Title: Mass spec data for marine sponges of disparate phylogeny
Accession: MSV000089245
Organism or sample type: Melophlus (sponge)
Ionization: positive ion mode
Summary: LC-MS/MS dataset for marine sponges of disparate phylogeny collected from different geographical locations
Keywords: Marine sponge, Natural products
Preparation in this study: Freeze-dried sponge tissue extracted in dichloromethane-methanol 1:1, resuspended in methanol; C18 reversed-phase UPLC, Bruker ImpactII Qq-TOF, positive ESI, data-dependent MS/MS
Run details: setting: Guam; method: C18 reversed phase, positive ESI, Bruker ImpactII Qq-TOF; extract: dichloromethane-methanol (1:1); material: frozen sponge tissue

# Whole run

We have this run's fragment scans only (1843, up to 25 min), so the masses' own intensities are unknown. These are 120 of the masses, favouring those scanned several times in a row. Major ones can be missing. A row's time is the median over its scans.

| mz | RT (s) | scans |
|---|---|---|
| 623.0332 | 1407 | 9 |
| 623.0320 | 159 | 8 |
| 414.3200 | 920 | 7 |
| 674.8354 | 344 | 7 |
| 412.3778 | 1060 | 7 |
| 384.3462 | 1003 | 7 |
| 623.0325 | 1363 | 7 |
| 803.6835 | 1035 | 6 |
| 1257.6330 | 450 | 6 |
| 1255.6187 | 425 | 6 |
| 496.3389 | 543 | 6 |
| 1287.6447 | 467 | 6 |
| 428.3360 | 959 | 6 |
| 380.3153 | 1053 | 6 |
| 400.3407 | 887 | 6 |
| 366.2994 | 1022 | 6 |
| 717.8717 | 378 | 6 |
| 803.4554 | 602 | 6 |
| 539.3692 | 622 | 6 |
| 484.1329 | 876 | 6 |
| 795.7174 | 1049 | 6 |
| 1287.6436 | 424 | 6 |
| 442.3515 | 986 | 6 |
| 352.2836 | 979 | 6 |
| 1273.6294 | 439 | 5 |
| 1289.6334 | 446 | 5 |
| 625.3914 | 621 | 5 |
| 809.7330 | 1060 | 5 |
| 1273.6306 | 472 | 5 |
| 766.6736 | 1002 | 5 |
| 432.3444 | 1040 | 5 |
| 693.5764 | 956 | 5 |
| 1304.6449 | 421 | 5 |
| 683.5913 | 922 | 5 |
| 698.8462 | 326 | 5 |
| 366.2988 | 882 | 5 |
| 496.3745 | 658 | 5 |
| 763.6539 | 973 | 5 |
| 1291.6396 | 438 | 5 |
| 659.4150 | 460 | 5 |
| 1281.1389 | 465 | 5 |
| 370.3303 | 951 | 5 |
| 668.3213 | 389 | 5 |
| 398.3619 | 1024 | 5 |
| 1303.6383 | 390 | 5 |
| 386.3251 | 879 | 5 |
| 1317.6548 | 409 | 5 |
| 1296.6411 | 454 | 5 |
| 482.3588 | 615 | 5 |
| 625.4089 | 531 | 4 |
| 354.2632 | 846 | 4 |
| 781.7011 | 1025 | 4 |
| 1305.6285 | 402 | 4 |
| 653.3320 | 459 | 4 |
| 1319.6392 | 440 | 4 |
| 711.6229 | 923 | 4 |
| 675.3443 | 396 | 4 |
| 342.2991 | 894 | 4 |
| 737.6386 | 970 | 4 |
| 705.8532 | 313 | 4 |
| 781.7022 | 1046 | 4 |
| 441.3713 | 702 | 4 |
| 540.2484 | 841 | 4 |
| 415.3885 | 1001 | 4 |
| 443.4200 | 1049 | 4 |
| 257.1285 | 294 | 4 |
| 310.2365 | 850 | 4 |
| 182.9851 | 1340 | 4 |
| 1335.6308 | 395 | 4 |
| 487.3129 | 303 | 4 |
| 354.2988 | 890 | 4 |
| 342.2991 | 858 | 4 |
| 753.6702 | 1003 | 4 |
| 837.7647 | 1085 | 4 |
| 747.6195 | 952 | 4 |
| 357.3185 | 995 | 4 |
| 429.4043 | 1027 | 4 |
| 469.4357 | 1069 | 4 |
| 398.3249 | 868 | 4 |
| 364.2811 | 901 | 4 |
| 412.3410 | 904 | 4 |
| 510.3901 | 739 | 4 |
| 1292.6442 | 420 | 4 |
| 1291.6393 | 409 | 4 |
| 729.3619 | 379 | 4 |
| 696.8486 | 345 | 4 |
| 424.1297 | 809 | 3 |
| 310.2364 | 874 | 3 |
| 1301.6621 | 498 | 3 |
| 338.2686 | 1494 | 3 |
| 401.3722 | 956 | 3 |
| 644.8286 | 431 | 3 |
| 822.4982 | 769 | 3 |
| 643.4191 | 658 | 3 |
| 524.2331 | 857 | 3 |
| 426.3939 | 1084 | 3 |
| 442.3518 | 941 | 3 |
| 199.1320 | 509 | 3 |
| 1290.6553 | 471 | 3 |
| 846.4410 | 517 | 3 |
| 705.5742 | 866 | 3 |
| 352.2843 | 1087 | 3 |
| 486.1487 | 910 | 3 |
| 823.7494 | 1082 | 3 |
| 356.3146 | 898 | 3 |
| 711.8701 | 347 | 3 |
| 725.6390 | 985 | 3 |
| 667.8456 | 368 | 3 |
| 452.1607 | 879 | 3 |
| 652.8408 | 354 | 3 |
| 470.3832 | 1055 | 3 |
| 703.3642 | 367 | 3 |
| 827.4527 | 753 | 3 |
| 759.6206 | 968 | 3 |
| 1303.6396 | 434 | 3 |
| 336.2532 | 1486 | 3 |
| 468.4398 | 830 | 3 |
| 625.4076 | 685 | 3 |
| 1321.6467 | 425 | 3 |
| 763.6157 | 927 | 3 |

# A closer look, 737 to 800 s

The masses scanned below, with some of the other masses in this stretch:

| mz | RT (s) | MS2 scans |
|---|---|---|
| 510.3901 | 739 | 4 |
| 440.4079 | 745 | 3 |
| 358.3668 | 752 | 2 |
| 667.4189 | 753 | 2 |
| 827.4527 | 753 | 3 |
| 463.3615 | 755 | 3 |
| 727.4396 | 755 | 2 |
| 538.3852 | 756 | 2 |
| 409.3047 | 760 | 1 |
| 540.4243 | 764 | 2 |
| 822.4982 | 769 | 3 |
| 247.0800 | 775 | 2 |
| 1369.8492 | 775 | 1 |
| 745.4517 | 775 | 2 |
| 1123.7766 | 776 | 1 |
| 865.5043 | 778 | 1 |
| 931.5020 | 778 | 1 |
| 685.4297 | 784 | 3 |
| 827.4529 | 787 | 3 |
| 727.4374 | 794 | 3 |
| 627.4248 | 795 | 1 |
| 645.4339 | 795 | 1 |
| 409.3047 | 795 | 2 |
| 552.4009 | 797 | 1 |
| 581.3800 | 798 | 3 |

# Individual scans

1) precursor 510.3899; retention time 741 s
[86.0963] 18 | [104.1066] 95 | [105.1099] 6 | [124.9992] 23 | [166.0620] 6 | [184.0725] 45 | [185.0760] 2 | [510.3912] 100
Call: C26H56NO6P, seen as [M+H]+: LPC O-18:0.
Assigned peaks:
- 86.0963 C5H12N+
- 104.1066 C5H14NO+
- 124.9992 C2H6O4P+
- 166.0620 C5H13NO3P+
- 184.0725 C5H15NO4P+
- 510.3912 precursor

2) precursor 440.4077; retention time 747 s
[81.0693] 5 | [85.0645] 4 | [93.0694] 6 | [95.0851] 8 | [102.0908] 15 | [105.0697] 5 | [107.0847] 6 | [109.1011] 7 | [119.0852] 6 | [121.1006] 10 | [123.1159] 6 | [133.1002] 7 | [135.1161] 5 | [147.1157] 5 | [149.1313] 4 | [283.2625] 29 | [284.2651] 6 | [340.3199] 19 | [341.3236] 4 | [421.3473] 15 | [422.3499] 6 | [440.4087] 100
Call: Ion formula probably C27H54NO3+. This scan alone may not settle the call.
Assigned peaks:
- 81.0693 C6H9+
- 85.0645 C5H9O+
- 93.0694 C7H9+
- 95.0851 C7H11+
- 102.0908 C5H12NO+
- 105.0697 C8H9+
- 107.0847 C8H11+
- 109.1011 C8H13+
- 119.0852 C9H11+
- 121.1006 C9H13+
- 123.1159 C9H15+
- 133.1002 C10H13+
- 135.1161 C10H15+
- 147.1157 C11H15+
- 149.1313 C11H17+
- 283.2625 C18H35O2+
- 340.3199 C21H42NO2+
- 440.4087 precursor

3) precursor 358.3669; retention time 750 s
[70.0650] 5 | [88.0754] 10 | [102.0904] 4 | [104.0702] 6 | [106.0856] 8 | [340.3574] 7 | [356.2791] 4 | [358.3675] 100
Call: Composition C22H48NO2+; not identified further.
Assigned peaks:
- 340.3574 C22H46NO+ loss of H2O
- 358.3675 precursor

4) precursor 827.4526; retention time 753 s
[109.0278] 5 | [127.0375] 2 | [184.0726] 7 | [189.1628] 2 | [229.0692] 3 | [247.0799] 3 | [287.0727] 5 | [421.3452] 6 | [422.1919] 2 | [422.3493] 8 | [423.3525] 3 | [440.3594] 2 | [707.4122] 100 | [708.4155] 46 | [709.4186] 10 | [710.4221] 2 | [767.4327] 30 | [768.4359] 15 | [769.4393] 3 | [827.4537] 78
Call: Likely formula C44H68O13 ([M+Na]+, ion C44H68NaO13+).
Assigned peaks:
- 109.0278 C6H5O2+
- 287.0727 C10H16NaO8+
- 421.3452 C30H45O+
- 767.4327 C42H64NaO11+ loss of C2H4O2
- 827.4537 precursor

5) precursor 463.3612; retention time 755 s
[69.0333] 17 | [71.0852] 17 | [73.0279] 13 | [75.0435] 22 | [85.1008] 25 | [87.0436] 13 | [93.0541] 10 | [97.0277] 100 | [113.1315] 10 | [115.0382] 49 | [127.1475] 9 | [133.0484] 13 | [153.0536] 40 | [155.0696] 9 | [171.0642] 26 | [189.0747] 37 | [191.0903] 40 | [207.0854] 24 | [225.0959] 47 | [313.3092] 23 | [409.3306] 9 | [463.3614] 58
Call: Likely formula C25H50O7 ([M+H]+, ion C25H51O7+).
Assigned peaks:
- 69.0333 C4H5O+
- 71.0852 C5H11+
- 73.0279 C3H5O2+
- 75.0435 C3H7O2+
- 85.1008 C6H13+
- 87.0436 C4H7O2+
- 93.0541 C3H9O3+
- 97.0277 C5H5O2+
- 113.1315 C8H17+
- 115.0382 C5H7O3+
- 127.1475 C9H19+
- 133.0484 C5H9O4+
- 153.0536 C8H9O3+
- 155.0696 C8H11O3+
- 171.0642 C8H11O4+
- 189.0747 C8H13O5+
- 191.0903 C8H15O5+
- 207.0854 C8H15O6+
- 225.0959 C8H17O7+
- 313.3092 C20H41O2+
- 409.3306 C25H45O4+ loss of 3 H2O
- 463.3614 precursor
Chance of each structure for C25H50O7 [M+H]+:
- sacrotride A, CCCCCCC(C)CCCCCCCCCOCC(O)COC1C(O)C(O)C(O)C1O, p=0.26
- CC(C)CCCCCCCCCCCCCCOCC(O)COC1C(O)C(O)C(O)C1O, p=0.13
- something else, p=0.61

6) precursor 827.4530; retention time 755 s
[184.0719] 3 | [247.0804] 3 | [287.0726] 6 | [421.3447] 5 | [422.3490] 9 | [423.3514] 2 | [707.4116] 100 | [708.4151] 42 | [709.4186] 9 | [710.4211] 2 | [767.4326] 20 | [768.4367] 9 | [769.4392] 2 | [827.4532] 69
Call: Likely formula C44H68O13 ([M+Na]+, ion C44H68NaO13+).
Assigned peaks:
- 287.0726 C10H16NaO8+
- 767.4326 C42H64NaO11+ loss of C2H4O2
- 827.4532 precursor

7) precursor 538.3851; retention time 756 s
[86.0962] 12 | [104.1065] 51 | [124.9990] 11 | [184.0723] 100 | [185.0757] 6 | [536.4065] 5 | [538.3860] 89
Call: [M+H]+ of LPC 19:0, C27H56NO7P (rule-based lipid annotation).
Assigned peaks:
- 86.0962 C5H12N+
- 104.1065 C5H14NO+
- 124.9990 C2H6O4P+
- 184.0723 C5H15NO4P+
- 538.3860 precursor

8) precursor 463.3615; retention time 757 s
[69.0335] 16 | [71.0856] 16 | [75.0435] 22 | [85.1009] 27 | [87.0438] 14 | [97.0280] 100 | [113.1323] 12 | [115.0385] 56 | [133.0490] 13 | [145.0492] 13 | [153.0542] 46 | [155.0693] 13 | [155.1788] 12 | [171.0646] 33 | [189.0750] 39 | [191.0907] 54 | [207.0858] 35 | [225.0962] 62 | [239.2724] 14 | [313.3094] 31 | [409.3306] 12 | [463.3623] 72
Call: Likely formula C25H50O7 ([M+H]+, ion C25H51O7+).
Assigned peaks:
- 69.0335 C4H5O+
- 71.0856 C5H11+
- 75.0435 C3H7O2+
- 85.1009 C6H13+
- 87.0438 C4H7O2+
- 97.0280 C5H5O2+
- 113.1323 C8H17+
- 115.0385 C5H7O3+
- 133.0490 C5H9O4+
- 145.0492 C6H9O4+
- 153.0542 C8H9O3+
- 155.0693 C8H11O3+
- 155.1788 C11H23+
- 171.0646 C8H11O4+
- 189.0750 C8H13O5+
- 191.0907 C8H15O5+
- 207.0858 C8H15O6+
- 225.0962 C8H17O7+
- 239.2724 C17H35+
- 313.3094 C20H41O2+
- 409.3306 C25H45O4+ loss of 3 H2O
- 463.3623 precursor
Chance of each structure for C25H50O7 [M+H]+:
- sacrotride A, CCCCCCC(C)CCCCCCCCCOCC(O)COC1C(O)C(O)C(O)C1O, p=0.26
- CC(C)CCCCCCCCCCCCCCOCC(O)COC1C(O)C(O)C(O)C1O, p=0.13
- something else, p=0.61

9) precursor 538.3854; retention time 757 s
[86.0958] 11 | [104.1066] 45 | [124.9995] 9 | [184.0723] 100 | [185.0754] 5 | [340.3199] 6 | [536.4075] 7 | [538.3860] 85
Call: Level 3: LPC 19:0 | C27H56NO7P | [M+H]+.
Assigned peaks:
- 86.0958 C5H12N+
- 104.1066 C5H14NO+
- 124.9995 C2H6O4P+
- 184.0723 C5H15NO4P+
- 340.3199 C21H42NO2+
- 538.3860 precursor

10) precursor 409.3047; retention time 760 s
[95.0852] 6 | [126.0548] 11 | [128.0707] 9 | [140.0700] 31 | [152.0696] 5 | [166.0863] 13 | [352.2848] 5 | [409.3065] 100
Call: Composition C23H41N2O4+; not identified further.
Assigned peaks:
- 95.0852 C7H11+
- 126.0548 C6H8NO2+
- 128.0707 C6H10NO2+
- 140.0700 C7H10NO2+
- 152.0696 C8H10NO2+
- 166.0863 C9H12NO2+
- 352.2848 C21H38NO3+ loss of C2H3NO
- 409.3065 precursor

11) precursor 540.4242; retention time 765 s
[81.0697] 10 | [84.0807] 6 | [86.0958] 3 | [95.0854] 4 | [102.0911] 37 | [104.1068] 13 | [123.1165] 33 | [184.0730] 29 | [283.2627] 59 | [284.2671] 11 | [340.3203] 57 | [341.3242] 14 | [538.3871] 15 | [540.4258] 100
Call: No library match. Formula candidates: C31H58NO6+ 0.83. Under C31H58NO6+: assigned ions: 340.3203 C21H42NO2+, 283.2627 C18H35O2+, 123.1165 C9H15+, 95.0854 C7H11+, 81.0697 C6H9+.

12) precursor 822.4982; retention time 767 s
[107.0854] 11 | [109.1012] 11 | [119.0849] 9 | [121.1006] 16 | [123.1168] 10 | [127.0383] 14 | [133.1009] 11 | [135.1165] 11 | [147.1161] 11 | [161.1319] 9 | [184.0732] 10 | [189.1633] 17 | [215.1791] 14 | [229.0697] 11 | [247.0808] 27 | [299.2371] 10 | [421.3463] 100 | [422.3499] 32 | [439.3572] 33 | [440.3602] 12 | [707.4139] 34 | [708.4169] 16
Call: Likely formula C44H68O13 ([M+NH4]+, ion C44H72NO13+). Likely class: Prenol lipids.
Assigned peaks:
- 107.0854 C8H11+
- 109.1012 C8H13+
- 119.0849 C9H11+
- 121.1006 C9H13+
- 123.1168 C9H15+
- 127.0383 C6H7O3+
- 133.1009 C10H13+
- 135.1165 C10H15+
- 147.1161 C11H15+
- 161.1319 C12H17+
- 189.1633 C14H21+
- 215.1791 C16H23+
- 229.0697 C10H13O6+
- 247.0808 C10H15O7+
- 299.2371 C21H31O+
- 421.3463 C30H45O+
- 439.3572 C30H47O2+
- 707.4139 C42H59O9+

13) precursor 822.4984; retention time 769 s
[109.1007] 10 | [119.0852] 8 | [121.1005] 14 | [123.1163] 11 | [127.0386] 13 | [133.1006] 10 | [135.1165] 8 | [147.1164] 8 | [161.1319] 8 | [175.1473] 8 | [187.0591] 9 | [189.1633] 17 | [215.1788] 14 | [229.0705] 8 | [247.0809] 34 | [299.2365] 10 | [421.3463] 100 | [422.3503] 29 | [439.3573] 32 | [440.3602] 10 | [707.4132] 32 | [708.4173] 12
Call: Likely formula C44H68O13 ([M+NH4]+, ion C44H72NO13+).
Assigned peaks:
- 109.1007 C8H13+
- 119.0852 C9H11+
- 121.1005 C9H13+
- 123.1163 C9H15+
- 127.0386 C6H7O3+
- 133.1006 C10H13+
- 135.1165 C10H15+
- 147.1164 C11H15+
- 161.1319 C12H17+
- 175.1473 C13H19+
- 187.0591 C8H11O5+
- 189.1633 C14H21+
- 215.1788 C16H23+
- 229.0705 C10H13O6+
- 247.0809 C10H15O7+
- 299.2365 C21H31O+
- 421.3463 C30H45O+
- 439.3573 C30H47O2+
- 707.4132 C42H59O9+

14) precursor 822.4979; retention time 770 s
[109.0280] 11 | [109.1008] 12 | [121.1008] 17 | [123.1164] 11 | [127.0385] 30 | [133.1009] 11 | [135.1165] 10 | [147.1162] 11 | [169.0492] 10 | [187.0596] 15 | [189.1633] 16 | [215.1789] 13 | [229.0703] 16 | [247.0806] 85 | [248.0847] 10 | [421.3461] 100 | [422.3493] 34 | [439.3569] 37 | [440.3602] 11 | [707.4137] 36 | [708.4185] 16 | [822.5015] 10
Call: Likely formula C44H68O13 ([M+NH4]+, ion C44H72NO13+).
Assigned peaks:
- 109.0280 C6H5O2+
- 109.1008 C8H13+
- 121.1008 C9H13+
- 123.1164 C9H15+
- 127.0385 C6H7O3+
- 133.1009 C10H13+
- 135.1165 C10H15+
- 147.1162 C11H15+
- 169.0492 C8H9O4+
- 187.0596 C8H11O5+
- 189.1633 C14H21+
- 215.1789 C16H23+
- 229.0703 C10H13O6+
- 247.0806 C10H15O7+
- 421.3461 C30H45O+
- 439.3569 C30H47O2+
- 707.4137 C42H59O9+
- 822.5015 precursor

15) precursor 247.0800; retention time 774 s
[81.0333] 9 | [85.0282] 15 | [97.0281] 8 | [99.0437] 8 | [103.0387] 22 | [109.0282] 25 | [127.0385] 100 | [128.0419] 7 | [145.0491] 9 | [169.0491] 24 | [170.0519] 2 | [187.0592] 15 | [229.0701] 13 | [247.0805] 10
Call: Composition C10H15O7+; not identified further.
Assigned peaks:
- 81.0333 C5H5O+
- 85.0282 C4H5O2+
- 97.0281 C5H5O2+
- 99.0437 C5H7O2+
- 103.0387 C4H7O3+
- 109.0282 C6H5O2+
- 127.0385 C6H7O3+
- 145.0491 C6H9O4+
- 169.0491 C8H9O4+ loss of C2H6O3
- 187.0592 C8H11O5+ loss of C2H4O2
- 229.0701 C10H13O6+ loss of H2O
- 247.0805 precursor

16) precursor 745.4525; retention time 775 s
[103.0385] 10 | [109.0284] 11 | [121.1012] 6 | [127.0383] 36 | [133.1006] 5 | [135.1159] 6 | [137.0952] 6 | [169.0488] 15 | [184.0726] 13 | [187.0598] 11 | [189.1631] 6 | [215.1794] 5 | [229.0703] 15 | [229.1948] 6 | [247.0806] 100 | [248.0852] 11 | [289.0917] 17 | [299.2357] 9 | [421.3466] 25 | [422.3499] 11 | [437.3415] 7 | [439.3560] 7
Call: Ion formula probably C42H65O11+.
Assigned peaks:
- 103.0385 C4H7O3+
- 109.0284 C6H5O2+
- 121.1012 C9H13+
- 127.0383 C6H7O3+
- 133.1006 C10H13+
- 135.1159 C10H15+
- 137.0952 C9H13O+
- 169.0488 C8H9O4+
- 187.0598 C8H11O5+
- 189.1631 C14H21+
- 215.1794 C16H23+
- 229.0703 C10H13O6+
- 229.1948 C17H25+
- 247.0806 C10H15O7+
- 289.0917 C12H17O8+
- 299.2357 C21H31O+
- 421.3466 C30H45O+
- 437.3415 C30H45O2+
- 439.3560 C30H47O2+

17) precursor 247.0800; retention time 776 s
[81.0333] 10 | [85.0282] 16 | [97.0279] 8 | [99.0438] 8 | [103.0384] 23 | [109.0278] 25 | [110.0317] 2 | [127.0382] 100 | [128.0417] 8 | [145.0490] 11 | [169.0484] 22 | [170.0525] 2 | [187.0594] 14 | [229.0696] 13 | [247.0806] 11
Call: Composition C10H15O7+; not identified further.
Assigned peaks:
- 81.0333 C5H5O+
- 85.0282 C4H5O2+
- 97.0279 C5H5O2+
- 99.0438 C5H7O2+
- 103.0384 C4H7O3+
- 109.0278 C6H5O2+
- 127.0382 C6H7O3+
- 145.0490 C6H9O4+
- 169.0484 C8H9O4+ loss of C2H6O3
- 187.0594 C8H11O5+ loss of C2H4O2
- 229.0696 C10H13O6+ loss of H2O
- 247.0806 precursor

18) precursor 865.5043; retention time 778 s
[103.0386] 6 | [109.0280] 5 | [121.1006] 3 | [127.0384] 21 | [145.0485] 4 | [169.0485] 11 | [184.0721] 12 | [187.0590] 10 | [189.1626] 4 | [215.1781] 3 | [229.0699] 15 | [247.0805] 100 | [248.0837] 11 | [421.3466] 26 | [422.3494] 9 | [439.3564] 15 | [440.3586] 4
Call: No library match. No confident formula. Fragments with one fitting formula: 109.0280 C6H5O2+, 103.0386 C4H7O3+.

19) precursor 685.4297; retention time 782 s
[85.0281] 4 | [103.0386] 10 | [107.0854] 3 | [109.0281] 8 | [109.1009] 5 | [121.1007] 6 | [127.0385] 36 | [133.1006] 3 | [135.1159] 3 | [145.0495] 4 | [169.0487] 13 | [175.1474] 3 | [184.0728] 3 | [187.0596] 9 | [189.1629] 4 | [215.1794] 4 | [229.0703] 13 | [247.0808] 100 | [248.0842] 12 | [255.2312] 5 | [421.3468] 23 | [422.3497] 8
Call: Likely formula C40H60O9 ([M+H]+, ion C40H61O9+).
Assigned peaks:
- 103.0386 C4H7O3+
- 109.0281 C6H5O2+
- 109.1009 C8H13+
- 121.1007 C9H13+
- 127.0385 C6H7O3+
- 145.0495 C6H9O4+
- 169.0487 C8H9O4+
- 187.0596 C8H11O5+
- 189.1629 C14H21+
- 229.0703 C10H13O6+
- 247.0808 C10H15O7+
- 255.2312 C16H31O2+
- 421.3468 C30H45O+

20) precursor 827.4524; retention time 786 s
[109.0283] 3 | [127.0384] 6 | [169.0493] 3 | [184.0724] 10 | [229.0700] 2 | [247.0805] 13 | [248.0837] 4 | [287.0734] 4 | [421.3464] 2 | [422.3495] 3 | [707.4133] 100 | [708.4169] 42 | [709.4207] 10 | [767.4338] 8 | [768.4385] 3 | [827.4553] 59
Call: Likely formula C44H68O13 ([M+Na]+, ion C44H68NaO13+).
Assigned peaks:
- 127.0384 C6H7O3+
- 247.0805 C10H15O7+
- 287.0734 C10H16NaO8+
- 827.4553 precursor

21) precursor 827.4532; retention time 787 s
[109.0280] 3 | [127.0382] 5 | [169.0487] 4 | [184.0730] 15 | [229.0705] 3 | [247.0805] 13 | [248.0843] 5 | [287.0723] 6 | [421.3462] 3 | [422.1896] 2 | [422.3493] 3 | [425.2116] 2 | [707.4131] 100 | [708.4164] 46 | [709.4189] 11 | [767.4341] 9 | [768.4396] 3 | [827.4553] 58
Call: Likely formula C44H68O13 ([M+Na]+, ion C44H68NaO13+).
Assigned peaks:
- 127.0382 C6H7O3+
- 247.0805 C10H15O7+
- 287.0723 C10H16NaO8+
- 827.4553 precursor

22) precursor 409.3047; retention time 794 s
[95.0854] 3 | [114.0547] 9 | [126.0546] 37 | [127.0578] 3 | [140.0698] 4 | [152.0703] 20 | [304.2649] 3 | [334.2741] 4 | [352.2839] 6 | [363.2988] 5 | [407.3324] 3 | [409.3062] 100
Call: Composition C23H41N2O4+; not identified further.
Assigned peaks:
- 95.0854 C7H11+
- 114.0547 C5H8NO2+
- 126.0546 C6H8NO2+
- 140.0698 C7H10NO2+
- 152.0703 C8H10NO2+
- 334.2741 C21H36NO2+ loss of C2H5NO2
- 352.2839 C21H38NO3+ loss of C2H3NO
- 363.2988 C22H39N2O2+ loss of CH2O2
- 409.3062 precursor

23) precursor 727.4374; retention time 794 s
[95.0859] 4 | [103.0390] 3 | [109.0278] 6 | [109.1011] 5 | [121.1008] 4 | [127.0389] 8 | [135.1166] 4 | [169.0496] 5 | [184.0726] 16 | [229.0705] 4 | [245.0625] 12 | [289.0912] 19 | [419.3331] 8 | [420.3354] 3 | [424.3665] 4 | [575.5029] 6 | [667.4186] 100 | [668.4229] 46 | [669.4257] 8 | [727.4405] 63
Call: Likely formula C40H64O10 ([M+Na]+, ion C40H64NaO10+).
Assigned peaks:
- 109.0278 C6H5O2+
- 109.1011 C8H13+
- 127.0389 C6H7O3+
- 135.1166 C10H15+
- 169.0496 C8H9O4+
- 245.0625 C8H14NaO7+
- 289.0912 C12H17O8+
- 727.4405 precursor

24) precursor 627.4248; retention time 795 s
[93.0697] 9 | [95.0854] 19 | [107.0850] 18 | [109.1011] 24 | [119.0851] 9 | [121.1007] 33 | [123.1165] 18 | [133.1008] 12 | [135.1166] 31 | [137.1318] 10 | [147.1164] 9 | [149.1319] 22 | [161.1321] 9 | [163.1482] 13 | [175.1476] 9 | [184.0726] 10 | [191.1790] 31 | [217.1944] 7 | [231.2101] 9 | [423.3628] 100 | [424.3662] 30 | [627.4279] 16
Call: Composition C38H59O7+; not identified further. Another ion of the same compound would help confirm this.
Assigned peaks:
- 93.0697 C7H9+
- 95.0854 C7H11+
- 107.0850 C8H11+
- 109.1011 C8H13+
- 119.0851 C9H11+
- 121.1007 C9H13+
- 123.1165 C9H15+
- 133.1008 C10H13+
- 135.1166 C10H15+
- 137.1318 C10H17+
- 147.1164 C11H15+
- 149.1319 C11H17+
- 161.1321 C12H17+
- 163.1482 C12H19+
- 175.1476 C13H19+
- 191.1790 C14H23+
- 217.1944 C16H25+
- 231.2101 C17H27+
- 423.3628 C30H47O+
- 627.4279 precursor

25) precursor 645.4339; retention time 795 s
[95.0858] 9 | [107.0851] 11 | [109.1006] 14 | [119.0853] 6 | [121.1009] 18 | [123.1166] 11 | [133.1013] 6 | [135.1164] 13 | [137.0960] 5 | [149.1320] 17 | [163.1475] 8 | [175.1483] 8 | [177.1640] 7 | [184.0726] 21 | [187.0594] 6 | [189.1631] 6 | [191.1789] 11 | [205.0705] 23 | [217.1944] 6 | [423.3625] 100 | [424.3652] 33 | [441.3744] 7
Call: Likely formula C38H60O8 ([M+H]+, ion C38H61O8+). Likely class: Prenol lipids.
Assigned peaks:
- 95.0858 C7H11+
- 107.0851 C8H11+
- 109.1006 C8H13+
- 119.0853 C9H11+
- 121.1009 C9H13+
- 123.1166 C9H15+
- 133.1013 C10H13+
- 135.1164 C10H15+
- 137.0960 C9H13O+
- 149.1320 C11H17+
- 163.1475 C12H19+
- 175.1483 C13H19+
- 177.1640 C13H21+
- 187.0594 C8H11O5+
- 189.1631 C14H21+
- 191.1789 C14H23+
- 205.0705 C8H13O6+
- 217.1944 C16H25+
- 423.3625 C30H47O+

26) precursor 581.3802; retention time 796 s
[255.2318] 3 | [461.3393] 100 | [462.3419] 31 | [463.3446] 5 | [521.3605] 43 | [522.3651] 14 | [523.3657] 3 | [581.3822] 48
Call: Likely formula C34H54O6 ([M+Na]+, ion C34H54NaO6+).

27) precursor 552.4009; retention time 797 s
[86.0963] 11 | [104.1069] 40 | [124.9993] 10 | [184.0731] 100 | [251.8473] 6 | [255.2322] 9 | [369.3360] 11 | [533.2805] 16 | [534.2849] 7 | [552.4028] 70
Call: [M+H]+ of LPC 20:0, C28H58NO7P (rule-based lipid annotation).
Assigned peaks:
- 86.0963 C5H12N+
- 104.1069 C5H14NO+
- 124.9993 C2H6O4P+
- 184.0731 C5H15NO4P+
- 255.2322 C16H31O2+
- 369.3360 C23H45O3+
- 552.4028 precursor

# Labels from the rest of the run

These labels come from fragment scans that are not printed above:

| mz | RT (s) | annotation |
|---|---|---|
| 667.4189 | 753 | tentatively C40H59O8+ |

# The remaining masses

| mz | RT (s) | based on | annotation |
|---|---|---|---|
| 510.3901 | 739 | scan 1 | putatively LPC O-18:0, C26H56NO6P [M+H]+ |
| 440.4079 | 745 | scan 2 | tentatively C27H54NO3+ |
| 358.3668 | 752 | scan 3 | C22H48NO2+ |
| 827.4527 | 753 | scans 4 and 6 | probably C44H68O13 [M+Na]+ |
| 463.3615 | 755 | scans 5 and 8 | probably C25H50O7 [M+H]+ |
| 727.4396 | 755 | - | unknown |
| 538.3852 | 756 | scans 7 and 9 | LPC 19:0, C27H56NO7P [M+H]+ |
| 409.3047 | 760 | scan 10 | C23H41N2O4+ |
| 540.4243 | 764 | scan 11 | unknown |
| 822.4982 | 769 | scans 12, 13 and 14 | probably C44H68O13 [M+NH4]+ |
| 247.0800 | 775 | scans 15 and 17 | C10H15O7+ |
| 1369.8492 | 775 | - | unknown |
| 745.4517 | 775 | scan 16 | tentatively C42H65O11+ |
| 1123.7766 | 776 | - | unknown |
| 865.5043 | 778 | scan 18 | unknown |
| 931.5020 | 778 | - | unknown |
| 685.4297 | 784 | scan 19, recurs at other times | probably C40H60O9 [M+H]+ (perhaps background, or a peak's tail) |
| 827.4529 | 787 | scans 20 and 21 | probably C44H68O13 [M+Na]+ |
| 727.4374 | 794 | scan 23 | probably C40H64O10 [M+Na]+ |
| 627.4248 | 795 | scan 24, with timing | probably [M+H-H2O]+ of the molecule that gives 645.4339 (C38H60O8) |
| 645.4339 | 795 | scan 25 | probably C38H60O8 [M+H]+ |
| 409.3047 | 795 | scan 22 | C23H41N2O4+ |
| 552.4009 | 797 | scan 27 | LPC 20:0, C28H58NO7P [M+H]+ |
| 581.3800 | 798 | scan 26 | probably C34H54O6 [M+Na]+ |

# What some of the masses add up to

- At 795 s, 2 masses probably come from one molecule, C38H60O8: 645.4339 [M+H]+ and 627.4248 [M+H-H2O]+.